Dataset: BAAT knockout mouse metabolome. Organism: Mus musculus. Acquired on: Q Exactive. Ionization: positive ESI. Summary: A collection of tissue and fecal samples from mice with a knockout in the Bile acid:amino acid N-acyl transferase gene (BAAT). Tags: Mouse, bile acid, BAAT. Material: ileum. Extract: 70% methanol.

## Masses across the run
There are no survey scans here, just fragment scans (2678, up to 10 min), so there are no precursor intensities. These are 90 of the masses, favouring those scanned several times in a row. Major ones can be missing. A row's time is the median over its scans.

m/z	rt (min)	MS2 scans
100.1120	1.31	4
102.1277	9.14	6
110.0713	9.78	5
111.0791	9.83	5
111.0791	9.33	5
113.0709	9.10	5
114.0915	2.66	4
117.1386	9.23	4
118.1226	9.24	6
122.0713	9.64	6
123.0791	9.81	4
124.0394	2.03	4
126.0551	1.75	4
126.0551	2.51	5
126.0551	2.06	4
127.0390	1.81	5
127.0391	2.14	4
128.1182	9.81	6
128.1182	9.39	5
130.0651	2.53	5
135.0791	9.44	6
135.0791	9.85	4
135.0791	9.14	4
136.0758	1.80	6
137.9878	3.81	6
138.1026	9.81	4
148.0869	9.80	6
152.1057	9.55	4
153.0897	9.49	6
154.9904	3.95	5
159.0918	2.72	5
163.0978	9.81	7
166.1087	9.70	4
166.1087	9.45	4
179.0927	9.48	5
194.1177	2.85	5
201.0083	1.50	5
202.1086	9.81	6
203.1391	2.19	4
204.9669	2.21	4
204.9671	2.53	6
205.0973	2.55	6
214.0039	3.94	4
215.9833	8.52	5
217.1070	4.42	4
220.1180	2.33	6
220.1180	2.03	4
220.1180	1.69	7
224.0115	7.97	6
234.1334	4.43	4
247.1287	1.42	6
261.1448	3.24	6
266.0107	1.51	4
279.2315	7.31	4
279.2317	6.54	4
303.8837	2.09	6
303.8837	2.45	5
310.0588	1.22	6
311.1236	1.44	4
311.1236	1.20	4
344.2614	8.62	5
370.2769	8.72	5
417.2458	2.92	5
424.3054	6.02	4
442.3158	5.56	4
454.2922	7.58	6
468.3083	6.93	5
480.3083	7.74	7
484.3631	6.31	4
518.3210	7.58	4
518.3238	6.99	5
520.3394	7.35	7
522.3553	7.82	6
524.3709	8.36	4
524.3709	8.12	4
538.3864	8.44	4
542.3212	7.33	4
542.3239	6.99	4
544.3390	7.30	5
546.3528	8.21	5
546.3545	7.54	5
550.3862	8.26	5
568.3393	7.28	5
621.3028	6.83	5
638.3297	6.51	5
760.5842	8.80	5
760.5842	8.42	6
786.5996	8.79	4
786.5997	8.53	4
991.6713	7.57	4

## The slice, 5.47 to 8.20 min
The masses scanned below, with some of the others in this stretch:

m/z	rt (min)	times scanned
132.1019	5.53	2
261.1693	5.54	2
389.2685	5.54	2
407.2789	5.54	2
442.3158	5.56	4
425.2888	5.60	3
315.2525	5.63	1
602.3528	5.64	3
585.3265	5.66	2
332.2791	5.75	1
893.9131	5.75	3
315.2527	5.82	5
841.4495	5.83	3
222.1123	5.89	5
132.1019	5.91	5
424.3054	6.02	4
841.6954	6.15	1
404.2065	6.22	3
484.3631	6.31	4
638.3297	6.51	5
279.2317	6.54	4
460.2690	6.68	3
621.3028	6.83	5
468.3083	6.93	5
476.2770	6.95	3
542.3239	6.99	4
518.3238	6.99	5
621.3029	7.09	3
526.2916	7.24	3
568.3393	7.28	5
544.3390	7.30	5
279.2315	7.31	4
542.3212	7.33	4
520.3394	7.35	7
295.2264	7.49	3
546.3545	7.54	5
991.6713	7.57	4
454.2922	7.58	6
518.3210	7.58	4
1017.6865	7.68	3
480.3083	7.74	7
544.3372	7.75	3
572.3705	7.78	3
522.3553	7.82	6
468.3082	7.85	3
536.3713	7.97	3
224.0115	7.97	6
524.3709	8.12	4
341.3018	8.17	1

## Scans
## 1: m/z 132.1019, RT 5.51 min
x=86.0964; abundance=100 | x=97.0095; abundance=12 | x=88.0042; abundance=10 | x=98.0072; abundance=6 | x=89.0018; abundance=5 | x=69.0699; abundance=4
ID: Likely formula C6H13NO2 ([M+H]+, ion C6H14NO2+). Estimated probability 1.00.
Ranked candidates for C6H13NO2 [M+H]+:
- Leucine, CC(C)CC(N)C(=O)O (0.13)
- Isoleucine, CCC(C)C(N)C(=O)O (0.06)
- Norleucine, CCCCC(N)C(=O)O (0.04)
- something else (0.77)
Peaks:
- 86.0964: C5H12N+ (loss of CH2O2)

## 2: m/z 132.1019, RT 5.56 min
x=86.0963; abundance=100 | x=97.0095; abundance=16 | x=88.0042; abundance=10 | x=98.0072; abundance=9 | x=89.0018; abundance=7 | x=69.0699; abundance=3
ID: Likely formula C6H13NO2 ([M+H]+, ion C6H14NO2+). Estimated probability 1.00. Likely class: Carboxylic acids and derivatives.
Ranked candidates for C6H13NO2 [M+H]+:
- Leucine, CC(C)CC(N)C(=O)O (0.13)
- Isoleucine, CCC(C)C(N)C(=O)O (0.06)
- Norleucine, CCCCC(N)C(=O)O (0.04)
- something else (0.77)
Peaks:
- 86.0963: C5H12N+ (loss of CH2O2)

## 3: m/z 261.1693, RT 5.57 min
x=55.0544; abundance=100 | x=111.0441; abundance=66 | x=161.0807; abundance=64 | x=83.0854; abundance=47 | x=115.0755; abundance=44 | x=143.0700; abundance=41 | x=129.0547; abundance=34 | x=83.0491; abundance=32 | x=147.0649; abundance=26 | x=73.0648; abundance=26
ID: Formula only (level 4): ion C13H25O5+; adduct uncertain.
Peaks:
- 161.0807: C7H13O4+
- 147.0649: C6H11O4+
- 143.0700: C7H11O3+
- 129.0547: C6H9O3+
- 115.0755: C6H11O2+
- 111.0441: C6H7O2+
- 83.0854: C6H11+
- 83.0491: C5H7O+
- 73.0648: C4H9O+
- 55.0544: C4H7+

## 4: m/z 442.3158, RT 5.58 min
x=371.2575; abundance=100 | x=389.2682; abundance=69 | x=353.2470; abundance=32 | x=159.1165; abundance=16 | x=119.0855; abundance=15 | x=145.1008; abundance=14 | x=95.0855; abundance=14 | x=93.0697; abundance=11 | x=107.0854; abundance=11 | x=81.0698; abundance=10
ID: Likely formula C24H40O6 ([M+NH4]+, ion C24H44NO6+). Estimated probability 0.93.
Ranked candidates for C24H40O6 [M+NH4]+:
- 1b,3a,7b-Trihydroxy-5b-cholanoic acid, CC12CCC3C(C(O)CC4CC(O)CC(O)C43C)C1CCC2C(O)CCCC(=O)O (0.05)
- CC(CC(O)C(=O)O)C1CC(O)C2C3C(O)CC4CC(O)CCC4(C)C3CCC12C (0.04)
- CC(C(O)CC(=O)O)C1CCC2C3C(O)CC4CC(O)CCC4(C)C3CC(O)C12C (0.03)
- something else (0.88)
Peaks:
- 389.2682: C24H37O4+ (loss of 2 H2O + NH3)
- 371.2575: C24H35O3+
- 353.2470: C24H33O2+
- 159.1165: C12H15+
- 145.1008: C11H13+
- 119.0855: C9H11+
- 107.0854: C8H11+
- 95.0855: C7H11+
- 93.0697: C7H9+
- 81.0698: C6H9+

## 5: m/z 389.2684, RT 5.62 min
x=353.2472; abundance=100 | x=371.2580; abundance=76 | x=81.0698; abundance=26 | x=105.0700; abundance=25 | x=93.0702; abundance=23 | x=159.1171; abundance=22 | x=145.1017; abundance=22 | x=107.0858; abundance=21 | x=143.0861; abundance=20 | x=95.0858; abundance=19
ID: Comes out with scan 4, and together they fit one molecule, C24H40O6, as [M+NH4]+ there and [M+H-2H2O]+ here. That would make the ion C24H37O4+.
Peaks:
- 371.2580: C24H35O3+ (loss of H2O)
- 353.2472: C24H33O2+ (loss of 2 H2O)
- 159.1171: C12H15+
- 145.1017: C11H13+
- 143.0861: C11H11+
- 107.0858: C8H11+
- 105.0700: C8H9+
- 95.0858: C7H11+
- 93.0702: C7H9+
- 81.0698: C6H9+

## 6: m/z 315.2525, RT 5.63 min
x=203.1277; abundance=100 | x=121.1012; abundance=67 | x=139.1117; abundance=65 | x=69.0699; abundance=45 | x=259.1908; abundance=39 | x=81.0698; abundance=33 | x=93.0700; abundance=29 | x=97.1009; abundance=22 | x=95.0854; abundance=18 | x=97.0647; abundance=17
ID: [M+H]+ of Dibutyl sebacate (C18H34O4); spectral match. CCCCOC(=O)CCCCCCCCC(=O)OCCCC.
Peaks:
- 259.1908: C14H27O4+ (*OC(=O)CCCCCCCCC(=O)OCCCC)
- 203.1277: C10H19O4+
- 139.1117: C9H15O+
- 121.1012: C9H13+
- 97.1009: C7H13+
- 97.0647: C6H9O+
- 95.0854: C7H11+
- 93.0700: C7H9+
- 81.0698: C6H9+
- 69.0699: C5H9+

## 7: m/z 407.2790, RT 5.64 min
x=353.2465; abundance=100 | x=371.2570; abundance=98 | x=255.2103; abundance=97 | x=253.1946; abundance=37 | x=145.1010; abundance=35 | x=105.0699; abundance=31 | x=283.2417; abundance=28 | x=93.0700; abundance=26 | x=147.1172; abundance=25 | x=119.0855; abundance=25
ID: Comes out with scan 4, and the two masses fit one molecule, C24H40O6, as [M+NH4]+ there and [M+H-H2O]+ here. The ion is then C24H39O5+.
Peaks:
- 371.2570: C24H35O3+ (loss of 2 H2O)
- 353.2465: C24H33O2+ (loss of 3 H2O)
- 283.2417: C21H31+
- 255.2103: C19H27+
- 147.1172: C11H15+
- 145.1010: C11H13+
- 119.0855: C9H11+
- 105.0699: C8H9+
- 93.0700: C7H9+

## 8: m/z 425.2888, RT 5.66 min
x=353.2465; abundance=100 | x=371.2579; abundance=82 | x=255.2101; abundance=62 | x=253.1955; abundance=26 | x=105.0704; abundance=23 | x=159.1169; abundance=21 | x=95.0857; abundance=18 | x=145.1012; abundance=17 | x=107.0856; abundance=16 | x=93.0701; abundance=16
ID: Appears at about the same time as scan 4, and together they fit one molecule, C24H40O6, as [M+NH4]+ there and [M+H]+ here. That would make the ion C24H41O6+.
Peaks:
- 371.2579: C24H35O3+ (loss of 3 H2O)
- 353.2465: C24H33O2+
- 159.1169: C12H15+
- 145.1012: C11H13+
- 107.0856: C8H11+
- 105.0704: C8H9+
- 95.0857: C7H11+
- 93.0701: C7H9+

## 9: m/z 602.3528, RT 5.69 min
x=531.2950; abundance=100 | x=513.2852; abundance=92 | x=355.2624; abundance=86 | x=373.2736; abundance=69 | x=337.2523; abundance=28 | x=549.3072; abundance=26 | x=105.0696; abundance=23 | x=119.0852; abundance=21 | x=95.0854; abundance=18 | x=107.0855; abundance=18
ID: [M+NH4]+ of C30H48O11; a weak lead is choloyl-24-O-(beta-glucuronate), CC(CCC(=O)OC1OC(C(=O)O)C(O)C(O)C1O)C1CCC2C3C(O)CC4CC(O)CCC4(C)C3CC(O)C12C or something close to it. Estimated probability 0.52.
Ranked candidates for C30H48O11 [M+NH4]+:
- choloyl-24-O-(beta-glucuronate), CC(CCC(=O)OC1OC(C(=O)O)C(O)C(O)C1O)C1CCC2C3C(O)CC4CC(O)CCC4(C)C3CC(O)C12C (0.16)
- Cholic acid glucuronide, CC(CCC(=O)O)C1CCC2C3C(O)CC4CC(OC5OC(C(=O)O)C(O)C(O)C5O)CCC4(C)C3CC(O)C12C (0.05)
- something else (0.79)
Peaks:
- 549.3072: C30H45O9+ (loss of 2 H2O + NH3)
- 531.2950: C30H43O8+
- 513.2852: C30H41O7+
- 373.2736: C24H37O3+
- 119.0852: C9H11+
- 107.0855: C8H11+
- 105.0696: C8H9+
- 95.0854: C7H11+

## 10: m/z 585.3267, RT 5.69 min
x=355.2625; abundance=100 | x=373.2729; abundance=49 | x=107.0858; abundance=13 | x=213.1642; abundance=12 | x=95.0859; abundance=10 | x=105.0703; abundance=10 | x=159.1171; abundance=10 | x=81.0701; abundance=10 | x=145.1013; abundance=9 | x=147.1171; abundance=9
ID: Appears at about the same time as scan 9, and together they fit one molecule, C30H48O11, as [M+NH4]+ there and [M+H]+ here. That would make the ion C30H49O11+.
Peaks:
- 373.2729: C24H37O3+
- 355.2625: C24H35O2+
- 213.1642: C16H21+
- 159.1171: C12H15+
- 147.1171: C11H15+
- 145.1013: C11H13+
- 107.0858: C8H11+
- 105.0703: C8H9+
- 95.0859: C7H11+
- 81.0701: C6H9+

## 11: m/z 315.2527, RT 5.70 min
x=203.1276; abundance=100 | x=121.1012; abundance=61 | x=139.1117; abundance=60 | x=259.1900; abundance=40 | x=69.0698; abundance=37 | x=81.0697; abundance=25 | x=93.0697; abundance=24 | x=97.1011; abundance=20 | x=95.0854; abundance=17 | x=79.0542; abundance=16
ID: [M+H]+ of Dibutyl sebacate (C18H34O4); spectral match. CCCCOC(=O)CCCCCCCCC(=O)OCCCC.
Peaks:
- 259.1900: C14H27O4+ (*OC(=O)CCCCCCCCC(=O)OCCCC)
- 203.1276: C10H19O4+
- 139.1117: C9H15O+
- 121.1012: C9H13+
- 97.1011: C7H13+
- 95.0854: C7H11+
- 93.0697: C7H9+
- 81.0697: C6H9+
- 79.0542: C6H7+
- 69.0698: C5H9+

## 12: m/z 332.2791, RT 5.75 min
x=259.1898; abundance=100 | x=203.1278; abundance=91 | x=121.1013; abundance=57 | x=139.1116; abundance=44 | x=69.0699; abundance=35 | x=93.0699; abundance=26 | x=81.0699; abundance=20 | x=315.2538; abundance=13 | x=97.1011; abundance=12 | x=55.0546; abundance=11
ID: Dibutyl sebacate, CCCCOC(=O)CCCCCCCCC(=O)OCCCC; C18H34O4, [M+NH4]+. No standard was run. Estimated probability 0.94. Likely class: Fatty Acyls.
Ranked candidates for C18H34O4 [M+NH4]+:
- Dibutyl sebacate, CCCCOC(=O)CCCCCCCCC(=O)OCCCC (0.94)
- something else (0.06)
Peaks:
- 315.2538: C18H35O4+ (loss of NH3)
- 259.1898: C14H27O4+ (*OC(=O)CCCCCCCCC(=O)OCCCC)
- 203.1278: C10H19O4+
- 139.1116: C9H15O+
- 121.1013: C9H13+
- 97.1011: C7H13+
- 93.0699: C7H9+
- 81.0699: C6H9+
- 69.0699: C5H9+
- 55.0546: C4H7+

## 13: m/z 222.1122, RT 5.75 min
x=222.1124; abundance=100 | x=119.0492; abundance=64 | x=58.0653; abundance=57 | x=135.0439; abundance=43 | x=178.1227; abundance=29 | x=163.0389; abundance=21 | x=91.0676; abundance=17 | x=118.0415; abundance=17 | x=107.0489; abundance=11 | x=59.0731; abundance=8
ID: Ion formula C12H16NO3+; adduct and structure open. Estimated probability 1.00.
Peaks:
- 222.1124: C12H16NO3+ precursor
- 178.1227: C11H16NO+ (loss of CO2)
- 163.0389: C9H7O3+ (loss of C3H9N)
- 135.0439: C8H7O2+ (loss of C4H9NO)
- 119.0492: C8H7O+
- 118.0415: C8H6O+•
- 107.0489: C7H7O+
- 58.0653: C3H8N+

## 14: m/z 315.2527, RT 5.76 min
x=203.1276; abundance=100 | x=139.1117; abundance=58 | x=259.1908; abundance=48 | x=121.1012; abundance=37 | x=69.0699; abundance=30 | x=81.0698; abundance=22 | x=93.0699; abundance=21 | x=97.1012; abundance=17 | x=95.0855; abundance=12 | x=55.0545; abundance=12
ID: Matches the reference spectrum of Dibutyl sebacate. Formula C18H34O4, ion [M+H]+, structure C(CCC)OC(=O)CCCCCCCCC(=O)OCCCC.
Peaks:
- 259.1908: C14H27O4+ (*OC(=O)CCCCCCCCC(=O)OCCCC)
- 203.1276: C10H19O4+
- 139.1117: C9H15O+
- 121.1012: C9H13+
- 97.1012: C7H13+
- 95.0855: C7H11+
- 93.0699: C7H9+
- 81.0698: C6H9+
- 69.0699: C5H9+
- 55.0545: C4H7+

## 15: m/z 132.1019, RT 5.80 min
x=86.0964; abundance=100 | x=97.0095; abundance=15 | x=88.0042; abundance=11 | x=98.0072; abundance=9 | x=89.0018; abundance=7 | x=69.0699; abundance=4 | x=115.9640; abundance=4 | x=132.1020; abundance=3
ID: Likely formula C6H13NO2 ([M+H]+, ion C6H14NO2+). Estimated probability 1.00. Likely class: Carboxylic acids and derivatives.
Ranked candidates for C6H13NO2 [M+H]+:
- Leucine, CC(C)CC(N)C(=O)O (0.13)
- Isoleucine, CCC(C)C(N)C(=O)O (0.06)
- Norleucine, CCCCC(N)C(=O)O (0.04)
- something else (0.77)
Peaks:
- 132.1020: C6H14NO2+ precursor
- 86.0964: C5H12N+ (loss of CH2O2)

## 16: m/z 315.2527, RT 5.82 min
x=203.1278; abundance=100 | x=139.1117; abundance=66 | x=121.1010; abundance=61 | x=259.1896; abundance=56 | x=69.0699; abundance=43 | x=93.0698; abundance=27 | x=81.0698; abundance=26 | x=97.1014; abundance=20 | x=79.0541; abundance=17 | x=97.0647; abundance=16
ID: Neutral formula C18H34O4 ([M+H]+); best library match Dibutyl sebacate, SMILES CCCCOC(=O)CCCCCCCCC(=O)OCCCC.
Peaks:
- 259.1896: C14H27O4+ (*OC(=O)CCCCCCCCC(=O)OCCCC)
- 203.1278: C10H19O4+
- 139.1117: C9H15O+
- 121.1010: C9H13+
- 97.1014: C7H13+
- 97.0647: C6H9O+
- 93.0698: C7H9+
- 81.0698: C6H9+
- 79.0541: C6H7+
- 69.0699: C5H9+

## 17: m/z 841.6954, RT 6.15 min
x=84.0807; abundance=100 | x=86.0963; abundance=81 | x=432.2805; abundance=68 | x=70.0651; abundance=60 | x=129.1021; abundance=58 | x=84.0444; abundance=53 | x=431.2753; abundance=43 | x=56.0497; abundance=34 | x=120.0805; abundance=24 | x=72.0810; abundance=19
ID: By mass alone: 129.1021 C6H13N2O+, 120.0805 C8H10N+, 86.0963 C5H12N+, 84.0807 C5H10N+, 84.0444 C4H6NO+, 72.0810 C4H10N+, 70.0651 C4H8N+, 56.0497 C3H6N+. Often a marker: 120.0805 (phenylalanine immonium), 86.0963 (leucine or isoleucine immonium), 84.0807 (lysine or pipecolate immonium); isomers are possible. Formula: undetermined. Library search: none.

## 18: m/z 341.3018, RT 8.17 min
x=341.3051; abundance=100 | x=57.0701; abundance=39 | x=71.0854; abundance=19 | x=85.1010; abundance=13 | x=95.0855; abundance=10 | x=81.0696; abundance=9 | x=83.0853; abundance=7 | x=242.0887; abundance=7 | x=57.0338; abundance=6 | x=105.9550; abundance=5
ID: By mass alone: 95.0855 C7H11+, 85.1010 C6H13+, 83.0853 C6H11+, 81.0696 C6H9+, 71.0854 C5H11+, 57.0701 C4H9+, 57.0338 C3H5O+. Formula: undetermined. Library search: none.

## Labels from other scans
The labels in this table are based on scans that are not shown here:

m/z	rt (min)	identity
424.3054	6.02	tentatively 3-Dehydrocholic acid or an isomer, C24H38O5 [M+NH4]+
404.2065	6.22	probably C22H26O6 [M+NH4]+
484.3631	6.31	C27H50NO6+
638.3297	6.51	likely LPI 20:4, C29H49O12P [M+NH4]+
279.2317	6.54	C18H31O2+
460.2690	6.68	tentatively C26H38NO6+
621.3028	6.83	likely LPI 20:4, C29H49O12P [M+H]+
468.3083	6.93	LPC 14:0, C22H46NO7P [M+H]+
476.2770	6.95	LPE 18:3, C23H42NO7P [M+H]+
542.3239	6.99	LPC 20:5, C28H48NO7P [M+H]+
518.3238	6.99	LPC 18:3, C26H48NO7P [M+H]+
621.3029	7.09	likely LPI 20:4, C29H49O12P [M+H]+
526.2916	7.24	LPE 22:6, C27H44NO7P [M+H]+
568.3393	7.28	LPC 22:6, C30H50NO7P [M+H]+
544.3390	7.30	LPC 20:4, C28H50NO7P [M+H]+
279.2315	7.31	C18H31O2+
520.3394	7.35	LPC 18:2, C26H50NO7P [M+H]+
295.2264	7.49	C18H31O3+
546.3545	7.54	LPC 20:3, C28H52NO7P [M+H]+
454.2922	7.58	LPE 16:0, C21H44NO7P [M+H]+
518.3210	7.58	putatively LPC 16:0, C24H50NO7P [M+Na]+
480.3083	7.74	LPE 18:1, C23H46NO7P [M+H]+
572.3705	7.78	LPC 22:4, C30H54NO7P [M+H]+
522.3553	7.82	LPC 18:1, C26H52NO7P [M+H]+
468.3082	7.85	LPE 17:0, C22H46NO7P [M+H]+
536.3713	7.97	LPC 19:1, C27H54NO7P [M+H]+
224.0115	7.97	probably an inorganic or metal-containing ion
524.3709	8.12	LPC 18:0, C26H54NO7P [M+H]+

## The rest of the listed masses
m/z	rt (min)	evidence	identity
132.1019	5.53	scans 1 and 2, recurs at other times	probably C6H13NO2 [M+H]+ (perhaps background, or a peak's tail)
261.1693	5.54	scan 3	C13H25O5+
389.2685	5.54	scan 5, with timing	probably [M+H-2H2O]+ of the molecule that gives 425.2888 (C24H40O6)
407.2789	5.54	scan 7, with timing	probably [M+H-H2O]+ of the molecule that gives 425.2888 (C24H40O6)
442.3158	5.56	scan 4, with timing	probably [M+NH4]+ of the molecule that gives 425.2888 (C24H40O6)
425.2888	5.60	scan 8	probably C24H40O6 [M+H]+
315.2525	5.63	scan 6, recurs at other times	putatively Dibutyl sebacate, C18H34O4 [M+H]+, usually a lab contaminant (perhaps background, or a peak's tail)
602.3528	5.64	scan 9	tentatively choloyl-24-O-(beta-glucuronate) or an isomer, C30H48O11 [M+NH4]+
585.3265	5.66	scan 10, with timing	probably [M+H]+ of the molecule that gives 602.3528 (tentatively choloyl-24-O-(beta-glucuronate) or an isomer)
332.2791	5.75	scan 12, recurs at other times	Dibutyl sebacate, C18H34O4 [M+NH4]+, usually a lab contaminant (perhaps background, or a peak's tail)
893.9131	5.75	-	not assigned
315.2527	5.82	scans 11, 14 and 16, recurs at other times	putatively Dibutyl sebacate, C18H34O4 [M+H]+, usually a lab contaminant (perhaps background, or a peak's tail)
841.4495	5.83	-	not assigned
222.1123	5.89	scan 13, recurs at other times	C12H16NO3+ (perhaps background, or a peak's tail)
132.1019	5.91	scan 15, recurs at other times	probably C6H13NO2 [M+H]+ (perhaps background, or a peak's tail)
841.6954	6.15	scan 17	not assigned
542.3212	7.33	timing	probably [M+Na]+ of the molecule that gives 520.3394 (LPC 18:2)
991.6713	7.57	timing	probably [2M+H]+ of the molecule that gives 518.3210 (putatively LPC 16:0)
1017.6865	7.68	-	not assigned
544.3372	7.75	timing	probably [M+Na]+ of the molecule that gives 522.3553 (LPC 18:1)
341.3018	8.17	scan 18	not assigned

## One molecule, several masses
- At 5.60 min, 4 masses probably come from one molecule, C24H40O6: 425.2888 [M+H]+, 442.3158 [M+NH4]+, 407.2789 [M+H-H2O]+ and 389.2685 [M+H-2H2O]+.
- At 5.64 min, 2 masses probably come from one molecule, tentatively choloyl-24-O-(beta-glucuronate) or an isomer (C30H48O11): 602.3528 [M+NH4]+ and 585.3265 [M+H]+.
- At 7.35 min, 2 masses probably come from one molecule, LPC 18:2 (C26H50NO7P): 520.3394 [M+H]+ and 542.3212 [M+Na]+.
- At 7.58 min, 2 masses probably come from one molecule, putatively LPC 16:0 (C24H50NO7P): 518.3210 [M+Na]+ and 991.6713 [2M+H]+.
- At 7.82 min, 2 masses probably come from one molecule, LPC 18:1 (C26H52NO7P): 522.3553 [M+H]+ and 544.3372 [M+Na]+.